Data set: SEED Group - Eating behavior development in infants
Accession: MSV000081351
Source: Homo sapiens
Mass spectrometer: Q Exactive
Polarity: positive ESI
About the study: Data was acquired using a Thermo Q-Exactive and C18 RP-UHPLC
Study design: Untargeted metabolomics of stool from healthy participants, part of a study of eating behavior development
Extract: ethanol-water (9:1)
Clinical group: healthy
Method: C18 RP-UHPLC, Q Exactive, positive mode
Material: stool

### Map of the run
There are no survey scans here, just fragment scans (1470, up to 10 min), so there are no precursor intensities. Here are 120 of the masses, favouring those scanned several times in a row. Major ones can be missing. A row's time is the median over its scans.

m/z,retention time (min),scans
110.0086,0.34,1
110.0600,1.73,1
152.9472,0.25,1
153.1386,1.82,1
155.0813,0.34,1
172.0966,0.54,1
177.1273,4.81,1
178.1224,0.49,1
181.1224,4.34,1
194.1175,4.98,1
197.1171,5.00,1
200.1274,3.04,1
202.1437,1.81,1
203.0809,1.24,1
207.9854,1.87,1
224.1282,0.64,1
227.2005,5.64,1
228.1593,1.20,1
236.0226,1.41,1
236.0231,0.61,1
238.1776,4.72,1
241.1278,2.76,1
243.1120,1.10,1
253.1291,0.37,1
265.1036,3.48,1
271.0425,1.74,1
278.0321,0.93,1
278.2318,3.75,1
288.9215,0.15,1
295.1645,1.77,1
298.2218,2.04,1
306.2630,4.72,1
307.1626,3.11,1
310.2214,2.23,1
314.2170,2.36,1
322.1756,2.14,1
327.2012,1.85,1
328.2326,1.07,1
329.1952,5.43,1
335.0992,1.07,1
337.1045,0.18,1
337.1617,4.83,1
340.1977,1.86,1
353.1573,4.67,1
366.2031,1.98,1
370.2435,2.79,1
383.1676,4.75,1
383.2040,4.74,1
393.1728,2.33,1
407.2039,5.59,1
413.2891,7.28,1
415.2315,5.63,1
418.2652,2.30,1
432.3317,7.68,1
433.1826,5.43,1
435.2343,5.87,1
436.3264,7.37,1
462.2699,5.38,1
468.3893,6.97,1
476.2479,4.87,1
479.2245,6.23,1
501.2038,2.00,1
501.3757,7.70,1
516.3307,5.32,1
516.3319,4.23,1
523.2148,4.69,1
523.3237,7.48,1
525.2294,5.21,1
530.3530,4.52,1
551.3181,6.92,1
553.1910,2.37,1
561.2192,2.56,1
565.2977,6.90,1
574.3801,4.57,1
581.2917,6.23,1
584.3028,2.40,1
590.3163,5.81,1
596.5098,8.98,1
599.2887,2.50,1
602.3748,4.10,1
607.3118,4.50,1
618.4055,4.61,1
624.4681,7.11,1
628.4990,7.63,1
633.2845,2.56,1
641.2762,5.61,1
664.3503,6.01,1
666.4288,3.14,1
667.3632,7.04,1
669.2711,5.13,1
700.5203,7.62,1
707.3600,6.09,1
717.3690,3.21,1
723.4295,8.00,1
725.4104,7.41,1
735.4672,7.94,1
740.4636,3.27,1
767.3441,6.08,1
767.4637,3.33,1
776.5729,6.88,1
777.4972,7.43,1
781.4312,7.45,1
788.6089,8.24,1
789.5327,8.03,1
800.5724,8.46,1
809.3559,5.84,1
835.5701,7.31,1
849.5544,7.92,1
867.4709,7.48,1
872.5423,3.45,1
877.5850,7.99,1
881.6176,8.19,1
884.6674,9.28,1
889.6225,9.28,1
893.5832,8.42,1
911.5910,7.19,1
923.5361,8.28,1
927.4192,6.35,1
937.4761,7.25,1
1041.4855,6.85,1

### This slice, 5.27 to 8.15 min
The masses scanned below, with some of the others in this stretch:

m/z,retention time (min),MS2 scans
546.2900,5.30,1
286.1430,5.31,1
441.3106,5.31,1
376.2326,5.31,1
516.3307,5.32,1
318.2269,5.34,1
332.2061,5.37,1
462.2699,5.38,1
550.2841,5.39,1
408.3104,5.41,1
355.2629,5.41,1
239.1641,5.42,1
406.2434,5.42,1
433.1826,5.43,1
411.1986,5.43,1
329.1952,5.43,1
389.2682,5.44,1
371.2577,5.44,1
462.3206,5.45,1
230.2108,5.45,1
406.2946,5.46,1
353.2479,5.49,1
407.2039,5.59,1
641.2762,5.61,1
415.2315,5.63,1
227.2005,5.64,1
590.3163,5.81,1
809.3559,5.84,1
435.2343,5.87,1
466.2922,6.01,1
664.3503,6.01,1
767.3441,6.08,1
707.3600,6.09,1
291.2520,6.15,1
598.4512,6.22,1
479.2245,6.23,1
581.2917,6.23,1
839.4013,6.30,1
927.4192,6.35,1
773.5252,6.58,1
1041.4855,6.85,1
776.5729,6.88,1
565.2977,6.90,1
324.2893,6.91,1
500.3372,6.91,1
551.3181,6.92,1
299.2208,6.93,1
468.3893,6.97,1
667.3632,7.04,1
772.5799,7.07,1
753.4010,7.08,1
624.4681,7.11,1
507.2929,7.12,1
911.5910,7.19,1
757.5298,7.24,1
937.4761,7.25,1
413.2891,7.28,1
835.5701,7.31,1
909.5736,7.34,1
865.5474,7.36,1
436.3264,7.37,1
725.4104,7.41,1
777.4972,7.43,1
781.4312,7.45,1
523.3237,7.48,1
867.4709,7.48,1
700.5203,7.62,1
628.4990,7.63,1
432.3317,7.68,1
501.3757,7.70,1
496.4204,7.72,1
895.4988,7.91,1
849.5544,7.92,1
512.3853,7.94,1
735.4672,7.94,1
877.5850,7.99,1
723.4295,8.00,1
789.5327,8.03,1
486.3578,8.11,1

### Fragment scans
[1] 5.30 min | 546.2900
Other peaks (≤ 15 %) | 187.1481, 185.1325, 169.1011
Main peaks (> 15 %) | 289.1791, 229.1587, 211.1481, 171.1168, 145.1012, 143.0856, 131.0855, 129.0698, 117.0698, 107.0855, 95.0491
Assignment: Ion C26H44NO11+, likely [M+NH4]+ of C26H40O11; structure open.
Peaks:
  m/z 95.0491 C6H7O+
  m/z 107.0855 C8H11+
  m/z 117.0698 C9H9+
  m/z 129.0698 C10H9+
  m/z 131.0855 C10H11+
  m/z 143.0856 C11H11+
  m/z 145.1012 C11H13+
  m/z 169.1011 C13H13+
  m/z 171.1168 C13H15+
  m/z 185.1325 C14H17+
  m/z 187.1481 C14H19+
  m/z 211.1481 C16H19+
  m/z 229.1587 C16H21O+
  m/z 289.1791 C18H25O3+

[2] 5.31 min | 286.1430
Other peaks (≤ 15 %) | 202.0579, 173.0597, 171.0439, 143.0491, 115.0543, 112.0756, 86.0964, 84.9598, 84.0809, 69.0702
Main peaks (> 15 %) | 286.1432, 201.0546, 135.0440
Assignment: [M+H]+ of Piperine (C17H19NO3); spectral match. C1CCCCN1C(=O)C=CC=Cc1ccc2c(c1)OCO2.
Peaks:
  m/z 69.0702 C5H9+
  m/z 84.0809 C5H10N+ tetrahydropyridinium (piperidine type)
  m/z 86.0964 C5H12N+ (*N1CCCCC1)
  m/z 112.0756 C6H10NO+ (*C(=O)N1CCCCC1)
  m/z 115.0543 C9H7+ (loss of C8H13NO3)
  m/z 135.0440 C8H7O2+ (loss of C9H13NO)
  m/z 143.0491 C10H7O+ (loss of C7H13NO2)
  m/z 171.0439 C11H7O2+ (loss of C6H13NO)
  m/z 173.0597 C11H9O2+ (*C=CC=Cc1ccc2c(c1)OCO2)
  m/z 201.0546 C12H9O3+ (*C(=O)C=CC=Cc1ccc2c(c1)OCO2)
  m/z 286.1432 precursor

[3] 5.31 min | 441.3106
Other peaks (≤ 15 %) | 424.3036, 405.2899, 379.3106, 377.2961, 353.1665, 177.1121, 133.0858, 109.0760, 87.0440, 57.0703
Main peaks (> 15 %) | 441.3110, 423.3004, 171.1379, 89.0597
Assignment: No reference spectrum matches. No confident formula. Neutral losses: H2O to 423.3004. Small ions: 89.0597 C4H9O2+, 87.0440 C4H7O2+, 57.0703 C4H9+. Often a marker: 89.0597 (polyethylene glycol unit); isomers are possible.

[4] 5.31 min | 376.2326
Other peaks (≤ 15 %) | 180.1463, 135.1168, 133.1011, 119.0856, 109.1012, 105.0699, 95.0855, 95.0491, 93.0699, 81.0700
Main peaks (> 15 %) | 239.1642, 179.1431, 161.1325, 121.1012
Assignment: Ion C18H34NO7+, likely [M+NH4]+ of C18H30O7; structure open.
Peaks:
  m/z 81.0700 C6H9+
  m/z 93.0699 C7H9+
  m/z 95.0491 C6H7O+
  m/z 95.0855 C7H11+
  m/z 105.0699 C8H9+
  m/z 109.1012 C8H13+
  m/z 119.0856 C9H11+
  m/z 121.1012 C9H13+
  m/z 135.1168 C10H15+
  m/z 161.1325 C12H17+
  m/z 179.1431 C12H19O+ (loss of C6H15NO6)
  m/z 239.1642 C14H23O3+ (loss of C4H11NO4)

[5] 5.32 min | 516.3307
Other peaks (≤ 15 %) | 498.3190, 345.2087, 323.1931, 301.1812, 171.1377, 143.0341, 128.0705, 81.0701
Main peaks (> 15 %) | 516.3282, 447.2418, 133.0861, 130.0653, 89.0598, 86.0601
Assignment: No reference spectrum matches. No confident formula. Neutral losses: H2O to 498.3190. Small ions: 130.0653 C9H8N+, 89.0598 C4H9O2+, 86.0601 C4H8NO+, 81.0701 C6H9+. Often a marker: 130.0653 (indole methylene), 89.0598 (polyethylene glycol unit); isomers are possible.

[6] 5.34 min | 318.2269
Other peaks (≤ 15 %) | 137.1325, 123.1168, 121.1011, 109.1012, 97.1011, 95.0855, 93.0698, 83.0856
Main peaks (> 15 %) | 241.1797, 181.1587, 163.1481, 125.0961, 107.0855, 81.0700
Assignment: Ion C16H32NO5+, likely [M+NH4]+ of C16H28O5; structure open.
Peaks:
  m/z 81.0700 C6H9+
  m/z 83.0856 C6H11+
  m/z 93.0698 C7H9+
  m/z 95.0855 C7H11+
  m/z 97.1011 C7H13+
  m/z 107.0855 C8H11+
  m/z 109.1012 C8H13+
  m/z 121.1011 C9H13+
  m/z 123.1168 C9H15+ (loss of C7H17NO5)
  m/z 125.0961 C8H13O+ (loss of C8H19NO4)
  m/z 137.1325 C10H17+ (loss of C6H15NO5)
  m/z 163.1481 C12H19+
  m/z 181.1587 C12H21O+ (loss of C4H11NO4)
  m/z 241.1797 C14H25O3+ (loss of C2H7NO2)

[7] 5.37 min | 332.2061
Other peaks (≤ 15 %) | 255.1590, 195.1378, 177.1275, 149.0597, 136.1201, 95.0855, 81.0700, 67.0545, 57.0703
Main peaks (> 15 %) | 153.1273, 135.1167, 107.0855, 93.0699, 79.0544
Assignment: Ion C16H30NO6+, likely [M+NH4]+ of C16H26O6; structure open.
Peaks:
  m/z 67.0545 C5H7+
  m/z 79.0544 C6H7+
  m/z 81.0700 C6H9+
  m/z 93.0699 C7H9+
  m/z 95.0855 C7H11+
  m/z 107.0855 C8H11+
  m/z 135.1167 C10H15+ (loss of C6H15NO6)
  m/z 153.1273 C10H17O+ (loss of C6H13NO5)
  m/z 195.1378 C12H19O2+ (loss of C4H11NO4)
  m/z 255.1590 C14H23O4+ (loss of C2H7NO2)

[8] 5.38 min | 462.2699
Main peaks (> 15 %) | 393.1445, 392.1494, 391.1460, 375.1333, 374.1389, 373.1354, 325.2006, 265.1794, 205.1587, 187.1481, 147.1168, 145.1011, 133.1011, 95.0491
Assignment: Ion C22H40NO9+, likely [M+NH4]+ of C22H36O9; structure open.
Peaks:
  m/z 95.0491 C6H7O+
  m/z 145.1011 C11H13+
  m/z 147.1168 C11H15+
  m/z 187.1481 C14H19+
  m/z 205.1587 C14H21O+
  m/z 265.1794 C16H25O3+ (loss of C6H15NO6)
  m/z 325.2006 C18H29O5+ (loss of C4H11NO4)

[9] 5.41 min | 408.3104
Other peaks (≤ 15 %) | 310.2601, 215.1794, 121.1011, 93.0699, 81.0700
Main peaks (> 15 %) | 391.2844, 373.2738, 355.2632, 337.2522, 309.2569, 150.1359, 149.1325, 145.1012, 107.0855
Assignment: Level 3: C24H38O4 | [M+NH4]+ | 12-Ketolithocholic acid or isomer | C1CC2C(CC(=O)C3(C)C(C(C)CCC(=O)O)CCC23)C2(C)CCC(O)CC12.
Peaks:
  m/z 81.0700 C6H9+
  m/z 93.0699 C7H9+
  m/z 107.0855 C8H11+
  m/z 121.1011 C9H13+
  m/z 145.1012 C11H13+
  m/z 149.1325 C11H17+
  m/z 215.1794 C16H23+ (loss of C8H19NO4)
  m/z 309.2569 C23H33+
  m/z 337.2522 C24H33O+
  m/z 355.2632 C24H35O2+ (loss of 2 H2O + NH3)
  m/z 373.2738 C24H37O3+ (loss of H2O + NH3)
  m/z 391.2844 C24H39O4+ (loss of NH3)

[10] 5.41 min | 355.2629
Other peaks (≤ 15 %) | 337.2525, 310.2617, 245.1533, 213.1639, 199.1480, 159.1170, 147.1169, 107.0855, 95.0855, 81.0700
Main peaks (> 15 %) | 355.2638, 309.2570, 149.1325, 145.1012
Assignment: Appears at about the same time as scan 9, and the two masses fit one molecule, C24H38O4, as [M+NH4]+ there and [M+H-2H2O]+ here. So this ion is probably C24H35O2+.
Peaks:
  m/z 81.0700 C6H9+
  m/z 95.0855 C7H11+
  m/z 107.0855 C8H11+
  m/z 145.1012 C11H13+
  m/z 147.1169 C11H15+
  m/z 149.1325 C11H17+
  m/z 159.1170 C12H15+ (loss of C12H20O2)
  m/z 199.1480 C15H19+ (loss of C9H16O2)
  m/z 213.1639 C16H21+ (loss of C8H14O2)
  m/z 245.1533 C16H21O2+ (loss of C8H14)
  m/z 309.2570 C23H33+ (loss of CH2O2)
  m/z 337.2525 C24H33O+ (loss of H2O)
  m/z 355.2638 precursor

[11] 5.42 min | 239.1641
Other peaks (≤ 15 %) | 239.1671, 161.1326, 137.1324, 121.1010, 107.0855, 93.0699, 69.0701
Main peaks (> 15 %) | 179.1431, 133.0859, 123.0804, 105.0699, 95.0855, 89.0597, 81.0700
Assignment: Ion formula C14H23O3+; adduct and structure open.
Peaks:
  m/z 69.0701 C5H9+ (loss of C9H14O3)
  m/z 81.0700 C6H9+ (loss of C8H14O3)
  m/z 93.0699 C7H9+ (loss of C7H14O3)
  m/z 95.0855 C7H11+ (loss of C7H12O3)
  m/z 105.0699 C8H9+ (loss of C6H14O3)
  m/z 107.0855 C8H11+ (loss of C6H12O3)
  m/z 121.1010 C9H13+ (loss of C5H10O3)
  m/z 123.0804 C8H11O+ (loss of C6H12O2)
  m/z 137.1324 C10H17+ (loss of C4H6O3)
  m/z 161.1326 C12H17+ (loss of C2H6O3)
  m/z 179.1431 C12H19O+ (loss of C2H4O2)

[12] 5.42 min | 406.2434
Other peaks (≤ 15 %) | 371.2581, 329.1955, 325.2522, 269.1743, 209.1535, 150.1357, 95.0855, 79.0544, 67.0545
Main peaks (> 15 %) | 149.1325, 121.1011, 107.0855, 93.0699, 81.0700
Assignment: Ion C19H36NO8+, likely [M+NH4]+ of C19H32O8; structure open.
Peaks:
  m/z 67.0545 C5H7+
  m/z 79.0544 C6H7+
  m/z 81.0700 C6H9+
  m/z 93.0699 C7H9+
  m/z 95.0855 C7H11+
  m/z 107.0855 C8H11+
  m/z 121.1011 C9H13+
  m/z 149.1325 C11H17+
  m/z 209.1535 C13H21O2+ (loss of C6H15NO6)
  m/z 269.1743 C15H25O4+ (loss of C4H11NO4)
  m/z 329.1955 C17H29O6+ (loss of C2H7NO2)

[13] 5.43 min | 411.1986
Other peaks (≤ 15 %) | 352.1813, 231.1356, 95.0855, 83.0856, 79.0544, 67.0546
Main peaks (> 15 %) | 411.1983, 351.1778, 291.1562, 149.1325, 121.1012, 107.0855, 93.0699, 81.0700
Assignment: Elutes with scan 12, and together they fit one molecule, C19H32O8, as [M+NH4]+ there and [M+Na]+ here. That would make the ion C19H32NaO8+.
Peaks:
  m/z 67.0546 C5H7+
  m/z 79.0544 C6H7+
  m/z 81.0700 C6H9+
  m/z 83.0856 C6H11+
  m/z 93.0699 C7H9+
  m/z 95.0855 C7H11+
  m/z 107.0855 C8H11+
  m/z 121.1012 C9H13+
  m/z 149.1325 C11H17+
  m/z 231.1356 C13H20NaO2+ (loss of C6H12O6)
  m/z 291.1562 C15H24NaO4+ (loss of C4H8O4)
  m/z 351.1778 C17H28NaO6+ (loss of C2H4O2)
  m/z 411.1983 precursor

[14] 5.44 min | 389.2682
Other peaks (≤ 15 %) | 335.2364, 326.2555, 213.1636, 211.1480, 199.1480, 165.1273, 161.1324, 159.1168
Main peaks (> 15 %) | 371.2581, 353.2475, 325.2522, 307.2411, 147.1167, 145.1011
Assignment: Ion formula C24H37O4+; adduct and structure open. Class: Steroids and steroid derivatives.
Peaks:
  m/z 145.1011 C11H13+
  m/z 147.1167 C11H15+
  m/z 159.1168 C12H15+
  m/z 161.1324 C12H17+
  m/z 165.1273 C11H17O+
  m/z 199.1480 C15H19+ (loss of C9H18O4)
  m/z 211.1480 C16H19+ (loss of C8H18O4)
  m/z 213.1636 C16H21+ (loss of C8H16O4)
  m/z 307.2411 C23H31+
  m/z 325.2522 C23H33O+ (loss of CH2O2 + H2O)
  m/z 335.2364 C24H31O+ (loss of 3 H2O)
  m/z 353.2475 C24H33O2+ (loss of 2 H2O)
  m/z 371.2581 C24H35O3+ (loss of H2O)

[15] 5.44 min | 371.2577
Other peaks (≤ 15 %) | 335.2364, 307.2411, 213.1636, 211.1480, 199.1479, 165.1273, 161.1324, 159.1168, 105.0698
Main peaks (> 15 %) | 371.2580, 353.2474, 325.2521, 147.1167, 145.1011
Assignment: Ion formula C24H35O3+; adduct and structure open. Class: Steroids and steroid derivatives.
Peaks:
  m/z 105.0698 C8H9+
  m/z 145.1011 C11H13+
  m/z 147.1167 C11H15+
  m/z 159.1168 C12H15+
  m/z 161.1324 C12H17+
  m/z 165.1273 C11H17O+
  m/z 199.1479 C15H19+ (loss of C9H16O3)
  m/z 211.1480 C16H19+ (loss of C8H16O3)
  m/z 213.1636 C16H21+ (loss of C8H14O3)
  m/z 307.2411 C23H31+ (loss of CH2O2 + H2O)
  m/z 325.2521 C23H33O+ (loss of CH2O2)
  m/z 335.2364 C24H31O+ (loss of 2 H2O)
  m/z 353.2474 C24H33O2+ (loss of H2O)
  m/z 371.2580 precursor

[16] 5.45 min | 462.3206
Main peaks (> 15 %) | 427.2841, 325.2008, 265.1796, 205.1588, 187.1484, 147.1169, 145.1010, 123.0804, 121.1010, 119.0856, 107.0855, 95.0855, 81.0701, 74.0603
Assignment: Ion formula C27H44NO5+; adduct and structure open.
Peaks:
  m/z 81.0701 C6H9+
  m/z 95.0855 C7H11+
  m/z 107.0855 C8H11+
  m/z 119.0856 C9H11+
  m/z 121.1010 C9H13+
  m/z 123.0804 C8H11O+
  m/z 145.1010 C11H13+
  m/z 147.1169 C11H15+
  m/z 187.1484 C14H19+
  m/z 205.1588 C14H21O+
  m/z 265.1796 C16H25O3+ (loss of C11H19NO2)
  m/z 325.2008 C18H29O5+ (loss of C9H15N)
  m/z 427.2841 C27H39O4+ (loss of H2O + NH3)

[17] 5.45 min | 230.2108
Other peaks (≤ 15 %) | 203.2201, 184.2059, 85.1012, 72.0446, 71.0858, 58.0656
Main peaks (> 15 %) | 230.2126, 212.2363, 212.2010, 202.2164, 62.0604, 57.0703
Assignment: Ion C13H28NO2+, likely [M+H]+ of C13H27NO2; structure open.
Peaks:
  m/z 57.0703 C4H9+ (loss of C9H19NO2)
  m/z 58.0656 C3H8N+ (loss of C10H20O2)
  m/z 62.0604 C2H8NO+ (loss of C11H20O)
  m/z 71.0858 C5H11+ (loss of C8H17NO2)
  m/z 72.0446 C3H6NO+ (loss of C10H22O)
  m/z 85.1012 C6H13+ (loss of C7H15NO2)
  m/z 184.2059 C12H26N+ (loss of CH2O2)
  m/z 202.2164 C12H28NO+ (loss of CO)
  m/z 212.2010 C13H26NO+ (loss of H2O)
  m/z 230.2126 precursor

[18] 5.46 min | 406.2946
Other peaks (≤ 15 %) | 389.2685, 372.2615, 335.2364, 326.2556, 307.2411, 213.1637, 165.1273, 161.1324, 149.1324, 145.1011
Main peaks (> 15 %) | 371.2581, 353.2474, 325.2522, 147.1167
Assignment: Ion formula C24H40NO4+; adduct and structure open. Class: Steroids and steroid derivatives.
Peaks:
  m/z 145.1011 C11H13+
  m/z 147.1167 C11H15+
  m/z 149.1324 C11H17+
  m/z 161.1324 C12H17+
  m/z 165.1273 C11H17O+
  m/z 213.1637 C16H21+ (loss of C8H19NO4)
  m/z 307.2411 C23H31+
  m/z 325.2522 C23H33O+
  m/z 335.2364 C24H31O+
  m/z 353.2474 C24H33O2+ (loss of 2 H2O + NH3)
  m/z 371.2581 C24H35O3+ (loss of H2O + NH3)
  m/z 389.2685 C24H37O4+ (loss of NH3)

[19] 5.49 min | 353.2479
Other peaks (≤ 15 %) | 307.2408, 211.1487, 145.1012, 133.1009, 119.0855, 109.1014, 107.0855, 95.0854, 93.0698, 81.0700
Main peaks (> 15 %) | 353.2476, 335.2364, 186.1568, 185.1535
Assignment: Ion formula C24H33O2+; adduct and structure open. A better scan would help confirm this.
Peaks:
  m/z 81.0700 C6H9+
  m/z 93.0698 C7H9+
  m/z 95.0854 C7H11+
  m/z 107.0855 C8H11+
  m/z 109.1014 C8H13+
  m/z 119.0855 C9H11+
  m/z 145.1012 C11H13+
  m/z 185.1535 C11H21O2+ (loss of C13H12)
  m/z 211.1487 C16H19+ (loss of C8H14O2)
  m/z 307.2408 C23H31+ (loss of CH2O2)
  m/z 335.2364 C24H31O+ (loss of H2O)
  m/z 353.2476 precursor

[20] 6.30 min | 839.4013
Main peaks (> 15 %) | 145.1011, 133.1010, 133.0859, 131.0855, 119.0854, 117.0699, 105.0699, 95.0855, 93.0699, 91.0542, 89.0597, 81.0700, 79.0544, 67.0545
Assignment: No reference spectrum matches. No confident formula. Small ions: 145.1011 C11H13+, 131.0855 C10H11+, 119.0854 C9H11+, 117.0699 C9H9+, 105.0699 C8H9+, 95.0855 C7H11+, 93.0699 C7H9+, 91.0542 C7H7+, 89.0597 C4H9O2+, 81.0700 C6H9+, 79.0544 C6H7+, 67.0545 C5H7+. Often a marker: 91.0542 (benzyl or tropylium), 89.0597 (polyethylene glycol unit); isomers are possible.

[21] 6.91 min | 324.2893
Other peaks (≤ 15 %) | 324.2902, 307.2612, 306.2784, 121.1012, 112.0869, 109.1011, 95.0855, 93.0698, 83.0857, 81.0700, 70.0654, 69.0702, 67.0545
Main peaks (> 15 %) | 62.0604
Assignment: [M+H]+ of NAE 18:2, C20H37NO2.
Peaks:
  m/z 62.0604 C2H8NO+
  m/z 67.0545 C5H7+
  m/z 69.0702 C5H9+
  m/z 70.0654 C4H8N+
  m/z 81.0700 C6H9+
  m/z 95.0855 C7H11+
  m/z 109.1011 C8H13+
  m/z 324.2902 precursor

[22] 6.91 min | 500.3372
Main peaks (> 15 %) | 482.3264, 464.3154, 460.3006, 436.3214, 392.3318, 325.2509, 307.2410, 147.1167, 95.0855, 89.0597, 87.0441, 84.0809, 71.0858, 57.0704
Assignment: Ion formula C30H46NO5+; adduct and structure open.
Peaks:
  m/z 57.0704 C4H9+
  m/z 71.0858 C5H11+
  m/z 84.0809 C5H10N+
  m/z 87.0441 C4H7O2+
  m/z 95.0855 C7H11+
  m/z 147.1167 C11H15+
  m/z 307.2410 C23H31+ (loss of C7H15NO5)
  m/z 325.2509 C23H33O+ (loss of C7H13NO4)
  m/z 392.3318 C28H42N+ (loss of C2H4O5)
  m/z 436.3214 C29H42NO2+ (loss of CH2O2 + H2O)
  m/z 464.3154 C30H42NO3+ (loss of 2 H2O)
  m/z 482.3264 C30H44NO4+ (loss of H2O)

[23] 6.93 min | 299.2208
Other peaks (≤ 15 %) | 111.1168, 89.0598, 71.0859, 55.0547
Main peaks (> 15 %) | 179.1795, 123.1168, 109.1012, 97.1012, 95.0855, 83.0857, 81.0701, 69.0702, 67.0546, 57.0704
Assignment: Ion C17H31O4+, likely [M+H]+ of C17H30O4; structure open.
Peaks:
  m/z 55.0547 C4H7+
  m/z 57.0704 C4H9+
  m/z 67.0546 C5H7+
  m/z 69.0702 C5H9+
  m/z 71.0859 C5H11+
  m/z 81.0701 C6H9+
  m/z 83.0857 C6H11+
  m/z 95.0855 C7H11+
  m/z 97.1012 C7H13+
  m/z 109.1012 C8H13+ (loss of C9H18O4)
  m/z 111.1168 C8H15+ (loss of C9H16O4)
  m/z 123.1168 C9H15+ (loss of C8H16O4)
  m/z 179.1795 C13H23+ (loss of C4H8O4)

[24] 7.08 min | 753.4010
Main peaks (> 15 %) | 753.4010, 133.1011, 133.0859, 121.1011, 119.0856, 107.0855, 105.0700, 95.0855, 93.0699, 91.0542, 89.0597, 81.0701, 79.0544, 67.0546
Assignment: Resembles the [M+H]+ spectrum of 3-Ara-28-Glc-Bayogenin (CC1(C)CCC2(C(=O)OC3OC(CO)C(O)C(O)C3O)CCC3(C)C(=CCC4C5(C)CC(O)C(OC6OCC(O)C(O)C6O)C(C)(CO)C5CCC43C)C2C1, m/z 783.4525); the precursor differs by -C2H6. So [M+H]+ of C39H60O14. The link is tentative.
Peaks:
  m/z 67.0546 C5H7+
  m/z 79.0544 C6H7+
  m/z 81.0701 C6H9+
  m/z 91.0542 C7H7+
  m/z 93.0699 C7H9+
  m/z 95.0855 C7H11+
  m/z 105.0700 C8H9+
  m/z 107.0855 C8H11+
  m/z 119.0856 C9H11+
  m/z 121.1011 C9H13+
  m/z 753.4010 precursor

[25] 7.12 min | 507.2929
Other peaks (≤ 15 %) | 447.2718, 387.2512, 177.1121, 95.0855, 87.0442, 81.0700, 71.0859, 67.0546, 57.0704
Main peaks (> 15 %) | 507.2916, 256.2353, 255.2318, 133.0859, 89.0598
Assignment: Ion C26H44NaO8+, likely [M+Na]+ of C26H44O8; structure open.
Peaks:
  m/z 57.0704 C4H9+
  m/z 67.0546 C5H7+
  m/z 71.0859 C5H11+
  m/z 81.0700 C6H9+
  m/z 87.0442 C4H7O2+
  m/z 89.0598 C4H9O2+
  m/z 95.0855 C7H11+
  m/z 177.1121 C8H17O4+
  m/z 255.2318 C16H31O2+
  m/z 447.2718 C24H40NaO6+ (loss of C2H4O2)
  m/z 507.2916 precursor

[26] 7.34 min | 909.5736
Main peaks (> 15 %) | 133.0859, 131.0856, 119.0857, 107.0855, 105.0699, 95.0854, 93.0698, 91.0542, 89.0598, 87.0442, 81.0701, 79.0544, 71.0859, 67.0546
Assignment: Ion C44H86NaO17+, likely [M+Na]+ of C44H86O17; structure open. This ion alone may not settle the call.
Peaks:
  m/z 67.0546 C5H7+
  m/z 71.0859 C5H11+
  m/z 79.0544 C6H7+
  m/z 81.0701 C6H9+
  m/z 87.0442 C4H7O2+
  m/z 89.0598 C4H9O2+
  m/z 91.0542 C7H7+
  m/z 93.0698 C7H9+
  m/z 95.0854 C7H11+
  m/z 105.0699 C8H9+
  m/z 107.0855 C8H11+
  m/z 119.0857 C9H11+
  m/z 131.0856 C10H11+

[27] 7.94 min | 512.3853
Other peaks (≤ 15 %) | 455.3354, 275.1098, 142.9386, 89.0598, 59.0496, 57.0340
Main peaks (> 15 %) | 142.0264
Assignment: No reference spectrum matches. No confident formula. Small ions: 59.0496 C3H7O+, 57.0340 C3H5O+.

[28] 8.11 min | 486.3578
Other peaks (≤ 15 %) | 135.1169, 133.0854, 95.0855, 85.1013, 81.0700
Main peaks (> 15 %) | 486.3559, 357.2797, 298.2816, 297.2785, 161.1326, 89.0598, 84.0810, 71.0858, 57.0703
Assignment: Ion formula probably C30H48NO4+.
Peaks:
  m/z 57.0703 C4H9+
  m/z 71.0858 C5H11+
  m/z 81.0700 C6H9+
  m/z 84.0810 C5H10N+
  m/z 85.1013 C6H13+
  m/z 95.0855 C7H11+
  m/z 135.1169 C10H15+
  m/z 161.1326 C12H17+
  m/z 297.2785 C19H37O2+ (loss of C11H11NO2)
  m/z 357.2797 C24H37O2+ (loss of C6H11NO2)
  m/z 486.3559 precursor

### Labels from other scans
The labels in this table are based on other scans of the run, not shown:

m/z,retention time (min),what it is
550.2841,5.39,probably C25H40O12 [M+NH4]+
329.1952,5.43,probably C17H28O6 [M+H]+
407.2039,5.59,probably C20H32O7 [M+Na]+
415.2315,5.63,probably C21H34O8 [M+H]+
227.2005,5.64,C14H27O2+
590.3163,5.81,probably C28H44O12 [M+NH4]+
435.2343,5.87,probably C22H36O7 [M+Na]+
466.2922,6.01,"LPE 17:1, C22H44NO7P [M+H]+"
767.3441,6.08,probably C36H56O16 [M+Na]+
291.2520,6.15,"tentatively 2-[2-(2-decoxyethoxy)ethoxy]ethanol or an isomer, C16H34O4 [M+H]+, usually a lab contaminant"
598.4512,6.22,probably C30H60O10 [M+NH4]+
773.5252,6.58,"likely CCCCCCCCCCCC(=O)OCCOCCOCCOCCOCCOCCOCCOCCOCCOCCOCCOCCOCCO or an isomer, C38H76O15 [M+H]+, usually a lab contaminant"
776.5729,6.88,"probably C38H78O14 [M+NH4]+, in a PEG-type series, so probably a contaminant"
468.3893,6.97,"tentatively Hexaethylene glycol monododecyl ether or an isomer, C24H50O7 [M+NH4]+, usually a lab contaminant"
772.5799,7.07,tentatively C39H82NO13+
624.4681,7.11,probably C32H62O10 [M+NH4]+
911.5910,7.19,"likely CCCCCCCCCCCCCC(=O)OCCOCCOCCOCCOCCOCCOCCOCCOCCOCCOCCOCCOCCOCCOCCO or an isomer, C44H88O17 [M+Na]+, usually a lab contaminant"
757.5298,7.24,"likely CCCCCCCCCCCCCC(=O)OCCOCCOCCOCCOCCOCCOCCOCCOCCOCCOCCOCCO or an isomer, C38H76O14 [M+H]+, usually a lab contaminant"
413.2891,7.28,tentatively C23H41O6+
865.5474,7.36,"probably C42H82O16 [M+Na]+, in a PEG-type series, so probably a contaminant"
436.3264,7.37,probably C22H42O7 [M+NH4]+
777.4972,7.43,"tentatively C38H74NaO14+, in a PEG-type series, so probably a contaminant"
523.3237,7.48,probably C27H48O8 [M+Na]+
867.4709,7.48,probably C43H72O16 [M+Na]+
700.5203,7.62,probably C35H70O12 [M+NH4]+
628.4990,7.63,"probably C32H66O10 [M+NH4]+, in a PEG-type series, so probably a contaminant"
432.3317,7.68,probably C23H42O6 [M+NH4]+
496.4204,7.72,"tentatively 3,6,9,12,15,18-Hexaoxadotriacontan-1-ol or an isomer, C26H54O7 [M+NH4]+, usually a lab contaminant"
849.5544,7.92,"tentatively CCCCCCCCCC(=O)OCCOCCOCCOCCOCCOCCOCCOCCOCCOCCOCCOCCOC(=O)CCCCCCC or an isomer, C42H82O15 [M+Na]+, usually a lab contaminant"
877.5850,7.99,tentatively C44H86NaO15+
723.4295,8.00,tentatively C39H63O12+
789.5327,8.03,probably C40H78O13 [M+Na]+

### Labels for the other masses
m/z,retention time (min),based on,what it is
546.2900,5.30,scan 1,probably C26H40O11 [M+NH4]+
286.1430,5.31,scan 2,"putatively Piperine, C17H19NO3 [M+H]+"
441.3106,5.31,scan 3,unknown
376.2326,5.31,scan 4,probably C18H30O7 [M+NH4]+
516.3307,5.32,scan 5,unknown
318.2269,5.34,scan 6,probably C16H28O5 [M+NH4]+
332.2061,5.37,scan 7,probably C16H26O6 [M+NH4]+
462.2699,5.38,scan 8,probably C22H36O9 [M+NH4]+
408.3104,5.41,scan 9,"tentatively 12-Ketolithocholic acid or an isomer, C24H38O4 [M+NH4]+"
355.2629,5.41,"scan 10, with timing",probably [M+H-2H2O]+ of the molecule that gives 408.3104 (tentatively 12-Ketolithocholic acid or an isomer)
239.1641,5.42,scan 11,C14H23O3+
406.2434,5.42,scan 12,probably C19H32O8 [M+NH4]+
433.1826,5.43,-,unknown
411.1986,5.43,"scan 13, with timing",probably [M+Na]+ of the molecule that gives 406.2434 (C19H32O8)
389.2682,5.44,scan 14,C24H37O4+
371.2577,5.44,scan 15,C24H35O3+
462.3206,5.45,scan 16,C27H44NO5+
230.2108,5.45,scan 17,probably C13H27NO2 [M+H]+
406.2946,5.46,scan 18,C24H40NO4+
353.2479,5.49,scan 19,probably C24H33O2+
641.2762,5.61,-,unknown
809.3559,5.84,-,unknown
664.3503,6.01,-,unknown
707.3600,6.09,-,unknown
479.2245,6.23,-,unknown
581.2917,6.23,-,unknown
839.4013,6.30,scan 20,unknown
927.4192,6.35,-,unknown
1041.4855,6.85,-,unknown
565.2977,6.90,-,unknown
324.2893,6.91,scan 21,"NAE 18:2, C20H37NO2 [M+H]+"
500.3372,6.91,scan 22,C30H46NO5+
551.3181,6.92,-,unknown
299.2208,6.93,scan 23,probably C17H30O4 [M+H]+
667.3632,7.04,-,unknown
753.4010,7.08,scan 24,probably C39H60O14 [M+H]+
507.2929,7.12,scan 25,probably C26H44O8 [M+Na]+
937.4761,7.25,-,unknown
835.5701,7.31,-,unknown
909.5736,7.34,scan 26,"probably C44H86O17 [M+Na]+, in a PEG-type series, so probably a contaminant"
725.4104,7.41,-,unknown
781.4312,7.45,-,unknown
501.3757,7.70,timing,"probably [M+Na]+ of the molecule that gives 496.4204 (tentatively 3,6,9,12,15,18-Hexaoxadotriacontan-1-ol or an isomer), usually a lab contaminant"
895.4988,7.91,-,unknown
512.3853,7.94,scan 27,unknown
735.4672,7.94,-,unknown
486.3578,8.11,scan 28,tentatively C30H48NO4+

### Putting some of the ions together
- At 5.41 min, 2 masses probably come from one molecule, tentatively 12-Ketolithocholic acid or an isomer (C24H38O4): 408.3104 [M+NH4]+ and 355.2629 [M+H-2H2O]+.
- At 5.42 min, 2 masses probably come from one molecule, C19H32O8: 406.2434 [M+NH4]+ and 411.1986 [M+Na]+.
- At 7.72 min, 2 masses probably come from one molecule, tentatively 3,6,9,12,15,18-Hexaoxadotriacontan-1-ol or an isomer (C26H54O7), usually a lab contaminant: 496.4204 [M+NH4]+ and 501.3757 [M+Na]+.